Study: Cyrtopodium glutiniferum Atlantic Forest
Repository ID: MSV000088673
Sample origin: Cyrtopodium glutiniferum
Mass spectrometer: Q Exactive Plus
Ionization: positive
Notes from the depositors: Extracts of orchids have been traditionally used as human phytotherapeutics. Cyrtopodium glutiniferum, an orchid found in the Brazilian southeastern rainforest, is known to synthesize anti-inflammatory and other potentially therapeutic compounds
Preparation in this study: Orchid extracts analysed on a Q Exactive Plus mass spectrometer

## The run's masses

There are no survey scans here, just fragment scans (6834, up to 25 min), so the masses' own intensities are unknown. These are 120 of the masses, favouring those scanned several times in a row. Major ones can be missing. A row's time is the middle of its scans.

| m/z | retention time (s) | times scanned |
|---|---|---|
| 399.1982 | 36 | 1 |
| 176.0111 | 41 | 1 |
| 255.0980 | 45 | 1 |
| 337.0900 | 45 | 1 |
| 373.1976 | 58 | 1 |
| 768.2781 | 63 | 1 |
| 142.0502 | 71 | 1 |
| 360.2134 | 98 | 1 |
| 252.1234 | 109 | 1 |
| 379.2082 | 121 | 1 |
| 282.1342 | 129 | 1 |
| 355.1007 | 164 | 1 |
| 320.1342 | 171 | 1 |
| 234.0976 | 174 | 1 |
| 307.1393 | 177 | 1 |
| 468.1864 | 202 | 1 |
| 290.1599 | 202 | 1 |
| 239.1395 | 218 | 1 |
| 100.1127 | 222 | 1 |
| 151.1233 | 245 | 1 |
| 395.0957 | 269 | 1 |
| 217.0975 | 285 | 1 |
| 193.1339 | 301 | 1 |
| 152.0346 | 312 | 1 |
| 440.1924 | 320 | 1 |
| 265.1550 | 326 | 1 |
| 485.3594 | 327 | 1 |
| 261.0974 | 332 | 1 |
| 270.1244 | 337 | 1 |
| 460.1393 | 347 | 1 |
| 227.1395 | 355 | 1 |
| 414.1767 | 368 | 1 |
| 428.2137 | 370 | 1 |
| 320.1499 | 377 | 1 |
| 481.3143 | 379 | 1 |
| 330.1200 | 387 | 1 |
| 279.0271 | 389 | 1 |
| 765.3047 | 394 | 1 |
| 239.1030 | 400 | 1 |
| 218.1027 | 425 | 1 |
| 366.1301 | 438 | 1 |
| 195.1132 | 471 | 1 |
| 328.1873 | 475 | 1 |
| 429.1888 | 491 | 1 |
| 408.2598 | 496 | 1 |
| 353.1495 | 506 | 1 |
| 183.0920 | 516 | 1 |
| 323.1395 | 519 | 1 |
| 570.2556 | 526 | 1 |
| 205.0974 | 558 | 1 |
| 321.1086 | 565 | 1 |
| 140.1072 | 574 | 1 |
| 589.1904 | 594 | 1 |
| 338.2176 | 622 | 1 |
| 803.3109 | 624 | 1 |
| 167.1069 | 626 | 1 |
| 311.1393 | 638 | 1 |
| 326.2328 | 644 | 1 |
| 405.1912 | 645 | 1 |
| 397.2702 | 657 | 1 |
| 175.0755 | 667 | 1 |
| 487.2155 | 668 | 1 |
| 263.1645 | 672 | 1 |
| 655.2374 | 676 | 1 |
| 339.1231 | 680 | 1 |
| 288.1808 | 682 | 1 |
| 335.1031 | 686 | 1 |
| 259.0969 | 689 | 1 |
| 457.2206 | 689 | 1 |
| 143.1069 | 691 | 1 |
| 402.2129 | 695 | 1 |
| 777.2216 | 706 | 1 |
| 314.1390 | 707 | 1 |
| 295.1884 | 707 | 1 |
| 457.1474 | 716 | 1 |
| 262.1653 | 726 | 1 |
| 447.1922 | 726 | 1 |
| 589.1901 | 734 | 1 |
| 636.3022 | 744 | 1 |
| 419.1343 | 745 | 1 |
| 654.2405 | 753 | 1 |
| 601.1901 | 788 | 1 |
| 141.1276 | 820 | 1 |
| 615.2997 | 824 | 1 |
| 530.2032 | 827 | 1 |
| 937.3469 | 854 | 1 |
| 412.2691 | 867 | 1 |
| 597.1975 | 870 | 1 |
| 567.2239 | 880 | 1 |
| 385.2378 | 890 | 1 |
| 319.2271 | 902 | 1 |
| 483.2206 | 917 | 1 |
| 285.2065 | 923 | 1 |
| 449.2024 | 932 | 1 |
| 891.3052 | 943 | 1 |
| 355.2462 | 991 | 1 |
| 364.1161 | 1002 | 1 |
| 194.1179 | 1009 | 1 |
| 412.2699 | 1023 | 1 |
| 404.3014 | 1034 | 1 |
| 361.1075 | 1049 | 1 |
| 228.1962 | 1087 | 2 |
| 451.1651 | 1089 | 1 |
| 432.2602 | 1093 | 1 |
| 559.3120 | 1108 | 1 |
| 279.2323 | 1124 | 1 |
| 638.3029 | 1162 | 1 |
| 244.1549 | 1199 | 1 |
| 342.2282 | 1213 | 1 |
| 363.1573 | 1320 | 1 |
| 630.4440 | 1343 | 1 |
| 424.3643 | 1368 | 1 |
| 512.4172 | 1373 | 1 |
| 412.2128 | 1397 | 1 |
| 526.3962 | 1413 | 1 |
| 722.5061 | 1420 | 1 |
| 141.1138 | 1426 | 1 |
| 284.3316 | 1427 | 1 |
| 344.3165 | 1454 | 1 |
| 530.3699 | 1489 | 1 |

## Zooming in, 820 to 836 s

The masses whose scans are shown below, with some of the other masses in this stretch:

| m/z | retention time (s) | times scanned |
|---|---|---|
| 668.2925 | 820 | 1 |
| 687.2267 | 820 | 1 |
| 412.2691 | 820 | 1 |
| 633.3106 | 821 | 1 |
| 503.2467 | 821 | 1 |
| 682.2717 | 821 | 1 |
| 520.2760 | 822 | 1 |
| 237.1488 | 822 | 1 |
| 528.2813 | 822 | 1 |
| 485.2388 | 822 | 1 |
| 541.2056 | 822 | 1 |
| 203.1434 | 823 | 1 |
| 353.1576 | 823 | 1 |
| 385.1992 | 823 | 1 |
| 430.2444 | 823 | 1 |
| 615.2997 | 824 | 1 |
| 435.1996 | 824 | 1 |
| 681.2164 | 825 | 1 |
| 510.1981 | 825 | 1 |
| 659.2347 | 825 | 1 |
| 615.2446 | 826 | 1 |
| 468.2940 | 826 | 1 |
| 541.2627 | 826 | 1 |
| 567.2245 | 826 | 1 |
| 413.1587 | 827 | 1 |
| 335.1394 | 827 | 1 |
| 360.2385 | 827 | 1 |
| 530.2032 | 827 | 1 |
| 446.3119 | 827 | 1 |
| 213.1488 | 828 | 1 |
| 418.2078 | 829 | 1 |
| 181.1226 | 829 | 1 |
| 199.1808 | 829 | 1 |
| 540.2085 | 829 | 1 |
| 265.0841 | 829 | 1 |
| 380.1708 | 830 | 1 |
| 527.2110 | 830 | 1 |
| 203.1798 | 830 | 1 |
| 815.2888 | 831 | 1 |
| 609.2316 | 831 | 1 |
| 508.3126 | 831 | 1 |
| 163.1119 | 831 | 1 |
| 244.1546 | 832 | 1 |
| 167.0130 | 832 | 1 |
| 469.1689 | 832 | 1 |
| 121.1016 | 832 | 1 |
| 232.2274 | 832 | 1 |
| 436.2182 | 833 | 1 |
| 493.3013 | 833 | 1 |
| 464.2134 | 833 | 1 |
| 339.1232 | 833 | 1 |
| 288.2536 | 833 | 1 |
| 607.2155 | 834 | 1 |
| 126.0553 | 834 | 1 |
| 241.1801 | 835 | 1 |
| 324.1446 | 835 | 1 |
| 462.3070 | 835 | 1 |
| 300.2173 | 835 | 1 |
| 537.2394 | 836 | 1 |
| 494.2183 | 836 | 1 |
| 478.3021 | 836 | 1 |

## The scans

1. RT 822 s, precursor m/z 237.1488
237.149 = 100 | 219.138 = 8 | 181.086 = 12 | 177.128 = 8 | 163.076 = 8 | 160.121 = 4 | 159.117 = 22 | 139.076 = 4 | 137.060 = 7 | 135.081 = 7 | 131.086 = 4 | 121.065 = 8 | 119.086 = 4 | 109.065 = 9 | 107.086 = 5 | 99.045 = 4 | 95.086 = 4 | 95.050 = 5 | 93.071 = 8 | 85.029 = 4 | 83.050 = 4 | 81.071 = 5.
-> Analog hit: 5-(6-Methyl-6-hydroxyheptyl)furan-2(5H)-one | CC(C)(O)CCCCCC1C=CC(=O)O1 | [M+H-H2O]+ | delta +42.0106 | +C2H2O. Ion formula C14H21O3+. Treat the relationship as a lead only.
Assigned peaks: m/z 81.071 C6H9+; m/z 83.050 C5H7O+; m/z 85.029 C4H5O2+; m/z 93.071 C7H9+; m/z 95.050 C6H7O+; m/z 95.086 C7H11+; m/z 107.086 C8H11+; m/z 109.065 C7H9O+; m/z 119.086 C9H11+; m/z 121.065 C8H9O+; m/z 131.086 C10H11+; m/z 135.081 C9H11O+; m/z 137.060 C8H9O2+; m/z 139.076 C8H11O2+ (loss of C6H10O); m/z 159.117 C12H15+ (loss of C2H6O3); m/z 163.076 C10H11O2+ (loss of C4H10O); m/z 177.128 C12H17O+ (loss of C2H4O2); m/z 181.086 C10H13O3+ (loss of C4H8); m/z 219.138 C14H19O2+ (loss of H2O); m/z 237.149 precursor

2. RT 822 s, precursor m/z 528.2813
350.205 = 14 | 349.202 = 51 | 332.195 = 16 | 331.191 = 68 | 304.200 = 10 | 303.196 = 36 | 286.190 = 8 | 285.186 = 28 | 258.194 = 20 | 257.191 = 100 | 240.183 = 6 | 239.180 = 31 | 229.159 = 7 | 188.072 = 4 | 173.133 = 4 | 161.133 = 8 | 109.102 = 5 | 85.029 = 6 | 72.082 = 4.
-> Ion C26H42NO10+, likely [M+NH4]+ of C26H38O10; structure open.
Assigned peaks: m/z 85.029 C4H5O2+; m/z 109.102 C8H13+; m/z 161.133 C12H17+; m/z 173.133 C13H17+; m/z 188.072 C11H10NO2+; m/z 229.159 C16H21O+; m/z 239.180 C18H23+; m/z 257.191 C18H25O+; m/z 285.186 C19H25O2+; m/z 303.196 C19H27O3+; m/z 331.191 C20H27O4+; m/z 349.202 C20H29O5+

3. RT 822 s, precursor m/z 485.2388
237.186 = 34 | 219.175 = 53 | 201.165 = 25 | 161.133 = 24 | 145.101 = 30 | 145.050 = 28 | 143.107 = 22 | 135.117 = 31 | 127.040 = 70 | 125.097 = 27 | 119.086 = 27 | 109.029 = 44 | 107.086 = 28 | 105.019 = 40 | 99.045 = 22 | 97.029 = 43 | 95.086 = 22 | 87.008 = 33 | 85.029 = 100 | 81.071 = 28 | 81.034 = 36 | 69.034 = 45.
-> Ion formula C24H37O10+; adduct and structure open.
Assigned peaks: m/z 69.034 C4H5O+; m/z 81.034 C5H5O+; m/z 81.071 C6H9+; m/z 85.029 C4H5O2+; m/z 87.008 C3H3O3+; m/z 95.086 C7H11+; m/z 97.029 C5H5O2+; m/z 99.045 C5H7O2+; m/z 105.019 C3H5O4+; m/z 107.086 C8H11+; m/z 109.029 C6H5O2+; m/z 119.086 C9H11+; m/z 125.097 C8H13O+; m/z 127.040 C6H7O3+; m/z 135.117 C10H15+; m/z 143.107 C8H15O2+; m/z 145.050 C6H9O4+; m/z 145.101 C11H13+; m/z 161.133 C12H17+; m/z 201.165 C15H21+; m/z 219.175 C15H23O+; m/z 237.186 C15H25O2+

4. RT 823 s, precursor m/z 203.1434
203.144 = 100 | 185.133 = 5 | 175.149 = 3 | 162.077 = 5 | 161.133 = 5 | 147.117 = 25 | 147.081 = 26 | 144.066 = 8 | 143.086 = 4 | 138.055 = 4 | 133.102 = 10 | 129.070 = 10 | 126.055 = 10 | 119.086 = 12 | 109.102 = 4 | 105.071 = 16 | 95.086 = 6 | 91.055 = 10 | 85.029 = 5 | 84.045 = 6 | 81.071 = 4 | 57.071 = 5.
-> Ion formula C14H19O+; adduct and structure open.
Assigned peaks: m/z 57.071 C4H9+; m/z 81.071 C6H9+; m/z 91.055 C7H7+; m/z 95.086 C7H11+; m/z 105.071 C8H9+ (loss of C6H10O); m/z 109.102 C8H13+ (loss of C6H6O); m/z 119.086 C9H11+ (loss of C5H8O); m/z 129.070 C10H9+ (loss of C4H10O); m/z 133.102 C10H13+ (loss of C4H6O); m/z 143.086 C11H11+ (loss of C3H8O); m/z 147.081 C10H11O+ (loss of C4H8); m/z 147.117 C11H15+ (loss of C3H4O); m/z 161.133 C12H17+ (loss of C2H2O); m/z 175.149 C13H19+ (loss of CO); m/z 185.133 C14H17+ (loss of H2O); m/z 203.144 precursor

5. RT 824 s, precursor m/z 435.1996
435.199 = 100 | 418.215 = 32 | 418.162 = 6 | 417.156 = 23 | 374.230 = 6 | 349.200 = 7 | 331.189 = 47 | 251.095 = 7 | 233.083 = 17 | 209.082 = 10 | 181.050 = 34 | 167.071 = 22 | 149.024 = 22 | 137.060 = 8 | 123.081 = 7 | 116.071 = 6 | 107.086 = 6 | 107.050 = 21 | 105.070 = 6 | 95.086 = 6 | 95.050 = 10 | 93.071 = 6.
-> Ion formula probably C21H32NaO8+.
Assigned peaks: m/z 93.071 C7H9+; m/z 95.050 C6H7O+; m/z 95.086 C7H11+; m/z 105.070 C8H9+; m/z 107.050 C7H7O+; m/z 107.086 C8H11+; m/z 123.081 C8H11O+; m/z 137.060 C8H9O2+; m/z 149.024 C8H5O3+; m/z 167.071 C9H11O3+; m/z 181.050 C9H9O4+; m/z 209.082 C11H13O4+; m/z 233.083 C13H13O4+; m/z 331.189 C18H28NaO4+; m/z 349.200 C18H30NaO5+ (loss of C3H2O3); m/z 435.199 precursor

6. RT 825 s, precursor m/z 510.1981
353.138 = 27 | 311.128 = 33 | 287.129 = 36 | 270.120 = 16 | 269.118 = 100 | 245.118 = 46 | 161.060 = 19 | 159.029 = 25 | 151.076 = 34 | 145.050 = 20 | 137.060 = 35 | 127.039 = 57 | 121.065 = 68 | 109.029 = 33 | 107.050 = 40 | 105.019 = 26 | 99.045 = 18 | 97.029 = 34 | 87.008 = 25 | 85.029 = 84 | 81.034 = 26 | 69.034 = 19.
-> Ion C24H32NO11+, likely [M+NH4]+ of C24H28O11; structure open.
Assigned peaks: m/z 69.034 C4H5O+; m/z 81.034 C5H5O+; m/z 85.029 C4H5O2+; m/z 87.008 C3H3O3+; m/z 97.029 C5H5O2+; m/z 99.045 C5H7O2+; m/z 105.019 C3H5O4+; m/z 107.050 C7H7O+; m/z 109.029 C6H5O2+; m/z 121.065 C8H9O+; m/z 127.039 C6H7O3+; m/z 137.060 C8H9O2+; m/z 145.050 C6H9O4+; m/z 151.076 C9H11O2+; m/z 159.029 C6H7O5+; m/z 161.060 C10H9O2+; m/z 245.118 C15H17O3+; m/z 269.118 C17H17O3+; m/z 287.129 C17H19O4+
Ranked candidates for C24H28O11 [M+NH4]+: 0.14 COc1cc(CCc2cccc(O)c2)cc(OC2OC(COC(=O)CC(=O)O)C(O)C(O)C2O)c1 (in silico); 0.86 something else

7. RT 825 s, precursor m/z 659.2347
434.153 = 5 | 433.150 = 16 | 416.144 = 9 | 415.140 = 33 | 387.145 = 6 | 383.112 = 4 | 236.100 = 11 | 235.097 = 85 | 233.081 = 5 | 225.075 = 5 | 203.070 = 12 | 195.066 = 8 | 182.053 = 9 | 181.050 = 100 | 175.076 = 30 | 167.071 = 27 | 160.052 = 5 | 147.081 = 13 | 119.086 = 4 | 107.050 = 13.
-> Ion C33H39O14+, likely [M+H]+ of C33H38O14; structure open. Class: Furanoid lignans.
Assigned peaks: m/z 107.050 C7H7O+; m/z 119.086 C9H11+; m/z 147.081 C10H11O+; m/z 167.071 C9H11O3+; m/z 175.076 C11H11O2+; m/z 181.050 C9H9O4+; m/z 195.066 C10H11O4+; m/z 203.070 C12H11O3+; m/z 233.081 C13H13O4+; m/z 235.097 C13H15O4+; m/z 415.140 C22H23O8+; m/z 433.150 C22H25O9+

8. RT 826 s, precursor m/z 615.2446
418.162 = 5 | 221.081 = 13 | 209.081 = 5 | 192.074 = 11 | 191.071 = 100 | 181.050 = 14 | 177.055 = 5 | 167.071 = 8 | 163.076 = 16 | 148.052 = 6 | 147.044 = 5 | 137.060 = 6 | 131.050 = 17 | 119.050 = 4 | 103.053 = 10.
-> Ion C32H39O12+, likely [M+H]+ of C32H38O12; structure open.
Assigned peaks: m/z 119.050 C8H7O+; m/z 131.050 C9H7O+; m/z 137.060 C8H9O2+; m/z 147.044 C9H7O2+; m/z 163.076 C10H11O2+; m/z 167.071 C9H11O3+; m/z 177.055 C10H9O3+; m/z 181.050 C9H9O4+; m/z 191.071 C11H11O3+; m/z 209.081 C11H13O4+; m/z 221.081 C12H13O4+
Ranked candidates for C32H38O12 [M+H]+: 0.18 buddlenol C, COc1cc(C(O)C(CO)Oc2c(OC)cc(C3OCC4C(c5cc(OC)c(O)c(OC)c5)OCC34)cc2OC)ccc1O; 0.82 something else

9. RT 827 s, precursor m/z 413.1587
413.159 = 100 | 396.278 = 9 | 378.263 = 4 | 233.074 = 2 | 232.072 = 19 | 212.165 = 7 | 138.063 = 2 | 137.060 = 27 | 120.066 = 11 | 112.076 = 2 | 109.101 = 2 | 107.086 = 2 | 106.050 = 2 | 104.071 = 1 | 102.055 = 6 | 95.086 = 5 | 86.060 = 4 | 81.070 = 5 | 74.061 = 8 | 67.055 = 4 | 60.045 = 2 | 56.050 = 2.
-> Ion C21H26NaO7+, likely [M+Na]+ of C21H26O7; structure open.
Assigned peaks: m/z 67.055 C5H7+; m/z 81.070 C6H9+; m/z 95.086 C7H11+; m/z 107.086 C8H11+; m/z 109.101 C8H13+; m/z 137.060 C8H9O2+; m/z 232.072 C11H13NaO4+•; m/z 413.159 precursor

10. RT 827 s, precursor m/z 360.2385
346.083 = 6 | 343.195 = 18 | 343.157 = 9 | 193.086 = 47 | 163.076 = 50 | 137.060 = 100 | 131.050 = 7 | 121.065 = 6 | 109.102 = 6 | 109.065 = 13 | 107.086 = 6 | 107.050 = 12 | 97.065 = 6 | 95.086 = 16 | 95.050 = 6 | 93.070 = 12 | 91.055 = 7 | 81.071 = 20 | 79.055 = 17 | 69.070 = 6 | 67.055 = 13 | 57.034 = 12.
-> Ion C18H34NO6+, likely [M+NH4]+ of C18H30O6; structure open.
Assigned peaks: m/z 57.034 C3H5O+; m/z 67.055 C5H7+; m/z 69.070 C5H9+; m/z 79.055 C6H7+; m/z 81.071 C6H9+; m/z 91.055 C7H7+; m/z 93.070 C7H9+; m/z 95.050 C6H7O+; m/z 95.086 C7H11+; m/z 97.065 C6H9O+; m/z 107.050 C7H7O+; m/z 107.086 C8H11+; m/z 109.065 C7H9O+; m/z 109.102 C8H13+; m/z 121.065 C8H9O+; m/z 131.050 C9H7O+; m/z 137.060 C8H9O2+; m/z 163.076 C10H11O2+; m/z 193.086 C11H13O3+

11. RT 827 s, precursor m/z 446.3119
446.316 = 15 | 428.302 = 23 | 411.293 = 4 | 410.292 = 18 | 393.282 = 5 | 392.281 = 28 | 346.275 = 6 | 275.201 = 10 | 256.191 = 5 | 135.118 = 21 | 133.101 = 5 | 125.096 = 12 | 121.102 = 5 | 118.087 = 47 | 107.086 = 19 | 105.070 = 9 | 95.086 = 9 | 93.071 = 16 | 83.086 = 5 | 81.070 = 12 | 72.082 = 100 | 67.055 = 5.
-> Ion C23H44NO7+, likely [M+H]+ of C23H43NO7; structure open.
Assigned peaks: m/z 67.055 C5H7+; m/z 72.082 C4H10N+; m/z 81.070 C6H9+; m/z 83.086 C6H11+; m/z 93.071 C7H9+; m/z 95.086 C7H11+; m/z 105.070 C8H9+; m/z 107.086 C8H11+; m/z 118.087 C5H12NO2+; m/z 121.102 C9H13+; m/z 125.096 C8H13O+; m/z 133.101 C10H13+; m/z 135.118 C10H15+; m/z 256.191 C14H26NO3+; m/z 346.275 C22H36NO2+; m/z 392.281 C23H38NO4+ (loss of 3 H2O); m/z 410.292 C23H40NO5+ (loss of 2 H2O); m/z 428.302 C23H42NO6+ (loss of H2O); m/z 446.316 precursor

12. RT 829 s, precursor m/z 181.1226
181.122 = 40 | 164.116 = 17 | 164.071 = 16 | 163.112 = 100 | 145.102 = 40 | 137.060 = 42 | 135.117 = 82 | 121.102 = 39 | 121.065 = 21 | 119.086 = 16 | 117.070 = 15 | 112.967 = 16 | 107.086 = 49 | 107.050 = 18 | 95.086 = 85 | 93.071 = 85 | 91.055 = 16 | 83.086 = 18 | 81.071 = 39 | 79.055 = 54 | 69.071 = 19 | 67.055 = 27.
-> Ion formula C11H17O2+; adduct and structure open.
Assigned peaks: m/z 67.055 C5H7+; m/z 69.071 C5H9+; m/z 79.055 C6H7+; m/z 81.071 C6H9+; m/z 83.086 C6H11+ (loss of C5H6O2); m/z 91.055 C7H7+ (loss of C4H10O2); m/z 93.071 C7H9+ (loss of C4H8O2); m/z 95.086 C7H11+ (loss of C4H6O2); m/z 107.050 C7H7O+ (loss of C4H10O); m/z 107.086 C8H11+ (loss of C3H6O2); m/z 117.070 C9H9+; m/z 119.086 C9H11+ (loss of C2H6O2); m/z 121.065 C8H9O+ (loss of C3H8O); m/z 121.102 C9H13+ (loss of C2H4O2); m/z 135.117 C10H15+ (loss of CH2O2); m/z 137.060 C8H9O2+ (loss of C3H8); m/z 145.102 C11H13+ (loss of 2 H2O); m/z 163.112 C11H15O+ (loss of H2O); m/z 181.122 precursor

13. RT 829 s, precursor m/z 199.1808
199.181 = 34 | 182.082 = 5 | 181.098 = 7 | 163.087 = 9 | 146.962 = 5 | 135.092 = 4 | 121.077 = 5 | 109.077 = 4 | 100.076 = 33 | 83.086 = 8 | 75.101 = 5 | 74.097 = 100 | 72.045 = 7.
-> Ion C11H23N2O+, likely [M+H]+ of C11H22N2O; structure open. Class: Organic carbonic acids and derivatives.
Assigned peaks: m/z 72.045 C3H6NO+; m/z 74.097 C4H12N+; m/z 83.086 C6H11+; m/z 100.076 C5H10NO+ (loss of C6H13N); m/z 109.077 C6H9N2+; m/z 199.181 precursor
Ranked candidates for C11H22N2O [M+H]+: 0.17 3-cyclohexyl-1,1-diethylurea, CCN(CC)C(=O)NC1CCCCC1; 0.05 3-(cyclopentylmethyl)-1,1-diethylurea, CCN(CC)C(=O)NCC1CCCC1; 0.78 something else

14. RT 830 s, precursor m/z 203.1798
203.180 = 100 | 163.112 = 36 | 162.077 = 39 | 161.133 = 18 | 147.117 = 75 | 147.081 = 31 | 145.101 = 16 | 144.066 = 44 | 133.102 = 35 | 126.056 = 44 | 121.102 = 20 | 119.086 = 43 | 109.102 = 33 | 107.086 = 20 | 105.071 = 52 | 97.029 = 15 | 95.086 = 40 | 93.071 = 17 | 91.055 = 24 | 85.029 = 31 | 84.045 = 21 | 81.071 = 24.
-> Ion formula C15H23+; adduct and structure open.
Assigned peaks: m/z 81.071 C6H9+; m/z 91.055 C7H7+; m/z 93.071 C7H9+; m/z 95.086 C7H11+; m/z 105.071 C8H9+ (loss of C7H14); m/z 107.086 C8H11+ (loss of C7H12); m/z 109.102 C8H13+ (loss of C7H10); m/z 119.086 C9H11+ (loss of C6H12); m/z 121.102 C9H13+ (loss of C6H10); m/z 133.102 C10H13+ (loss of C5H10); m/z 145.101 C11H13+ (loss of C4H10); m/z 147.117 C11H15+ (loss of C4H8); m/z 161.133 C12H17+ (loss of C3H6); m/z 203.180 precursor

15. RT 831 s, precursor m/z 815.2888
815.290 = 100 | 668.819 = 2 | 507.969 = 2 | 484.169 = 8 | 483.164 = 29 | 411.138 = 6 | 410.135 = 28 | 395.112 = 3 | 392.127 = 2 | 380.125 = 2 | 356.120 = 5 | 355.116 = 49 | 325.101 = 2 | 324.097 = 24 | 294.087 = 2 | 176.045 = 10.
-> Ion formula probably C42H48NaO15+.
Assigned peaks: m/z 176.045 C8H9NaO3+•; m/z 355.116 C18H20NaO6+; m/z 395.112 C20H20NaO7+; m/z 410.135 C21H23NaO7+•; m/z 483.164 C24H28NaO9+; m/z 815.290 precursor

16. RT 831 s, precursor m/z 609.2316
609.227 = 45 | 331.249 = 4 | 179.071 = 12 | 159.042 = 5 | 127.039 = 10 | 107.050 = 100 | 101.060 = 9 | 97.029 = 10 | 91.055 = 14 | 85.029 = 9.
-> Ion formula probably C31H38NaO11+.
Assigned peaks: m/z 85.029 C4H5O2+; m/z 91.055 C7H7+; m/z 97.029 C5H5O2+; m/z 101.060 C5H9O2+; m/z 107.050 C7H7O+; m/z 127.039 C6H7O3+; m/z 159.042 C8H8NaO2+; m/z 179.071 C10H11O3+; m/z 609.227 precursor

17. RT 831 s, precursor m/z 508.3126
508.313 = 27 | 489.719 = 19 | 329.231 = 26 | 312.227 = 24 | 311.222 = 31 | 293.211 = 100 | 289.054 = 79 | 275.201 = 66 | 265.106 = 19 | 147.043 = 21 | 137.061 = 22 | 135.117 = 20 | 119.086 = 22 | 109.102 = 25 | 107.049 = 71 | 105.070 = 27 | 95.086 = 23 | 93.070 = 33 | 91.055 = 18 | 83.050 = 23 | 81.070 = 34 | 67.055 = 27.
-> Low-mass fragments fit 137.061 C8H9O2+, 119.086 C9H11+, 109.102 C8H13+, 107.049 C7H7O+, 105.070 C8H9+, 95.086 C7H11+, 93.070 C7H9+, 91.055 C7H7+, 83.050 C5H7O+, 81.070 C6H9+, 67.055 C5H7+. Commonly read as 91.055 (benzyl or tropylium), though other structures fit.

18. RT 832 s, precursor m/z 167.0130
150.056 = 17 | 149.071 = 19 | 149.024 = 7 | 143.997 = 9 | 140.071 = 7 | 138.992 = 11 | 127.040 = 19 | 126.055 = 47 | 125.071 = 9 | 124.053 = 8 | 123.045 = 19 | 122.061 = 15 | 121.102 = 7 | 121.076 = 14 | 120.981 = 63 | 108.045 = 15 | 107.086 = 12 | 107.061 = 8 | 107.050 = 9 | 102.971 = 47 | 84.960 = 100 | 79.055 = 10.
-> Unassigned.

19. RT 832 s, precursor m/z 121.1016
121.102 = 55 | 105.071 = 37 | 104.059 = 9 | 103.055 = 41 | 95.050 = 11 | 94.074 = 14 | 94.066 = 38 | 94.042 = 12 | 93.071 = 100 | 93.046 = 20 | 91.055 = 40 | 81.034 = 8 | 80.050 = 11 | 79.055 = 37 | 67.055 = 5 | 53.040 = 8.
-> Ion formula C9H13+; adduct and structure open.
Assigned peaks: m/z 53.040 C4H5+ (loss of C5H8); m/z 67.055 C5H7+ (loss of C4H6); m/z 79.055 C6H7+ (loss of C3H6); m/z 91.055 C7H7+ (loss of C2H6); m/z 93.071 C7H9+ (loss of C2H4); m/z 105.071 C8H9+ (loss of CH4); m/z 121.102 precursor

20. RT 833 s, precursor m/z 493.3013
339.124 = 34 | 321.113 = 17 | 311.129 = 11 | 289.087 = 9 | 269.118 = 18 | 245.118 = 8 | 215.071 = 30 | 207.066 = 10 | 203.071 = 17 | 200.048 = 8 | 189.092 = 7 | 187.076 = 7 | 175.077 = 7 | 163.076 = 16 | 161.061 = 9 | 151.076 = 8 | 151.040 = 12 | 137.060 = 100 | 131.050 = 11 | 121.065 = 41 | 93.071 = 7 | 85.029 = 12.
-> Low-mass fragments fit 121.065 C8H9O+, 93.071 C7H9+, 85.029 C4H5O2+.

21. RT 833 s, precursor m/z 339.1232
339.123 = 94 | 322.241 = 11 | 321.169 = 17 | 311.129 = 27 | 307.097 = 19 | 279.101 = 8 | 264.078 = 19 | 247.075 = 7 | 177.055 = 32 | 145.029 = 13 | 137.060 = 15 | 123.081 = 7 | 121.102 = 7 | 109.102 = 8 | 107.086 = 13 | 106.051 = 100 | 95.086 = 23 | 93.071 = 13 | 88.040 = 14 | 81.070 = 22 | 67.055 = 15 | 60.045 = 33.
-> Ion formula probably C20H19O5+. Another ion of the same compound would help confirm this.

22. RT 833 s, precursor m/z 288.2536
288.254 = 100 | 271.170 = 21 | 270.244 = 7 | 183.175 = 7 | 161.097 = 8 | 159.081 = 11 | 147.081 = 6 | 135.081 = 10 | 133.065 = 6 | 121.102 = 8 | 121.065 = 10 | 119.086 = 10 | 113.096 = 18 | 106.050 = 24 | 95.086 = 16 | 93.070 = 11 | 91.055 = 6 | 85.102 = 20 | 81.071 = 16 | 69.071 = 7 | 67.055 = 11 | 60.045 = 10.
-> Ion formula probably C16H34NO3+.
Assigned peaks: m/z 60.045 C2H6NO+; m/z 67.055 C5H7+; m/z 69.071 C5H9+; m/z 81.071 C6H9+; m/z 85.102 C6H13+; m/z 91.055 C7H7+; m/z 93.070 C7H9+; m/z 95.086 C7H11+; m/z 106.050 C3H8NO3+; m/z 113.096 C7H13O+; m/z 119.086 C9H11+; m/z 121.065 C8H9O+; m/z 121.102 C9H13+; m/z 135.081 C9H11O+; m/z 183.175 C12H23O+; m/z 270.244 C16H32NO2+ (loss of H2O); m/z 288.254 precursor

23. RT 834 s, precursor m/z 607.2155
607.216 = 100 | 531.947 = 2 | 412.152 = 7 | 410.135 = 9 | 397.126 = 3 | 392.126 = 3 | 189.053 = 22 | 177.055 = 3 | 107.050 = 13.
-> Ion C31H36NaO11+, likely [M+Na]+ of C31H36O11; structure open. This scan alone may not settle the call.
Assigned peaks: m/z 107.050 C7H7O+; m/z 177.055 C10H9O3+; m/z 189.053 C9H10NaO3+; m/z 392.126 C21H21NaO6+•; m/z 410.135 C21H23NaO7+•; m/z 412.152 C21H25NaO7+•; m/z 607.216 precursor

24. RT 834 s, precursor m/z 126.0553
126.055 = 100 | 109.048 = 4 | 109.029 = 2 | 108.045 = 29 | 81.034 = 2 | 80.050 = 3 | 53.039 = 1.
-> Ion formula C6H8NO2+; adduct and structure open.
Assigned peaks: m/z 53.039 C4H5+ (loss of C2H3NO2); m/z 80.050 C5H6N+ (loss of CH2O2); m/z 81.034 C5H5O+ (loss of CH3NO); m/z 108.045 C6H6NO+ (loss of H2O); m/z 109.029 C6H5O2+ (loss of NH3); m/z 126.055 precursor

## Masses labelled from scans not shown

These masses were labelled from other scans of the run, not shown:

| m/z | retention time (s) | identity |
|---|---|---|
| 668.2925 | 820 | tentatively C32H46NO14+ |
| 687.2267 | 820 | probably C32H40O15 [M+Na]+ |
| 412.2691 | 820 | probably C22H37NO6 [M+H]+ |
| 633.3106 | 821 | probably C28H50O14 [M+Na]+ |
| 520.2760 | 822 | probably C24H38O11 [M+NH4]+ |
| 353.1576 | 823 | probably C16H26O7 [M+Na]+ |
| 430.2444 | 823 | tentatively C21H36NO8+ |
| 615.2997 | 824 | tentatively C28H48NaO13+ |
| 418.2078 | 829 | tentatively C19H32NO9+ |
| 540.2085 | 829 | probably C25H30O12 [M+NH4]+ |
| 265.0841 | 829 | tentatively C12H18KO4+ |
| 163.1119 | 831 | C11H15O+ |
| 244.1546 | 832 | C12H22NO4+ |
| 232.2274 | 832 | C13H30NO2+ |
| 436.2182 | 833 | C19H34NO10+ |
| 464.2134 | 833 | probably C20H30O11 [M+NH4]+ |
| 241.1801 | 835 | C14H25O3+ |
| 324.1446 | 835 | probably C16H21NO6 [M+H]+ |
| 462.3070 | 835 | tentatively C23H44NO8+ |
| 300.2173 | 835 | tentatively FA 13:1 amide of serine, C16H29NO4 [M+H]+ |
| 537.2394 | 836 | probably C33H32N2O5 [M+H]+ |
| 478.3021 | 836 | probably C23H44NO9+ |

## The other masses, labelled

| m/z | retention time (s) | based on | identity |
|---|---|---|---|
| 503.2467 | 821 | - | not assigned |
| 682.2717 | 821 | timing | probably [M+NH4]+ of the molecule that gives 687.2267 (C32H40O15) |
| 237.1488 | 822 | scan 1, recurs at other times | C14H21O3+ (perhaps background, or a peak's tail) |
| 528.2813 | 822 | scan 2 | probably C26H38O10 [M+NH4]+ |
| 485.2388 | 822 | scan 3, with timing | probably [M+H-H2O]+ of the molecule that gives 520.2760 (C24H38O11) |
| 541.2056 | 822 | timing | probably [M+K]+ of the molecule that gives 520.2760 (C24H38O11) |
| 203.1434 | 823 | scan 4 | C14H19O+ |
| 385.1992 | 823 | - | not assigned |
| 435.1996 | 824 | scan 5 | tentatively C21H32NaO8+ |
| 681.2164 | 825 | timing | probably [M+Na]+ of the molecule that gives 659.2347 (C33H38O14) |
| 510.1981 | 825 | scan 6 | probably C24H28O11 [M+NH4]+ |
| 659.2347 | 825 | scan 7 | probably C33H38O14 [M+H]+ |
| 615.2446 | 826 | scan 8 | probably C32H38O12 [M+H]+ |
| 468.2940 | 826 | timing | probably [M+Na]+ of the molecule that gives 446.3119 (C23H43NO7) |
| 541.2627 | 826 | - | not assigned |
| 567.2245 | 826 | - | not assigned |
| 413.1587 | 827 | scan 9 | probably C21H26O7 [M+Na]+ |
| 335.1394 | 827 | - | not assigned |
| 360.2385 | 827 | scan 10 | probably C18H30O6 [M+NH4]+ |
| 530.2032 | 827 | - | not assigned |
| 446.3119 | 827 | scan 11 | probably C23H43NO7 [M+H]+ |
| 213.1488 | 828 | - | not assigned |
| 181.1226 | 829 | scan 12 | C11H17O2+ |
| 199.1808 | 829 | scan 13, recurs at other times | probably C11H22N2O [M+H]+ (perhaps background, or a peak's tail) |
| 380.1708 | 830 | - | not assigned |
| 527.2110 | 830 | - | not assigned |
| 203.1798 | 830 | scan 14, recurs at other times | C15H23+ (perhaps background, or a peak's tail) |
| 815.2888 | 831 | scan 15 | tentatively C42H48NaO15+ |
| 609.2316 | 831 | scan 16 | tentatively C31H38NaO11+ |
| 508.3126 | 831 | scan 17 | not assigned |
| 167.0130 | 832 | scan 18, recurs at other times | not assigned (perhaps background, or a peak's tail) |
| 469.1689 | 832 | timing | probably [M+Na]+ of the molecule that gives 464.2134 (C20H30O11) |
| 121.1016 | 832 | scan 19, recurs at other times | C9H13+ (perhaps background, or a peak's tail) |
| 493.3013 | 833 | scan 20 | not assigned |
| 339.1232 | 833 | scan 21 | tentatively C20H19O5+ |
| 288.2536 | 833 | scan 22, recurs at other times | tentatively C16H34NO3+ (perhaps background, or a peak's tail) |
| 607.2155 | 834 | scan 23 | probably C31H36O11 [M+Na]+ |
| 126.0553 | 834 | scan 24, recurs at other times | C6H8NO2+ (perhaps background, or a peak's tail) |
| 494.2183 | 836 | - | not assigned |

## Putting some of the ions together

- At 820 s, 2 masses probably come from one molecule, C32H40O15: 687.2267 [M+Na]+ and 682.2717 [M+NH4]+.
- At 822 s, 3 masses probably come from one molecule, C24H38O11: 520.2760 [M+NH4]+, 541.2056 [M+K]+ and 485.2388 [M+H-H2O]+.
- At 825 s, 2 masses probably come from one molecule, C33H38O14: 659.2347 [M+H]+ and 681.2164 [M+Na]+.
- At 827 s, 2 masses probably come from one molecule, C23H43NO7: 446.3119 [M+H]+ and 468.2940 [M+Na]+.
- At 833 s, 2 masses probably come from one molecule, C20H30O11: 464.2134 [M+NH4]+ and 469.1689 [M+Na]+.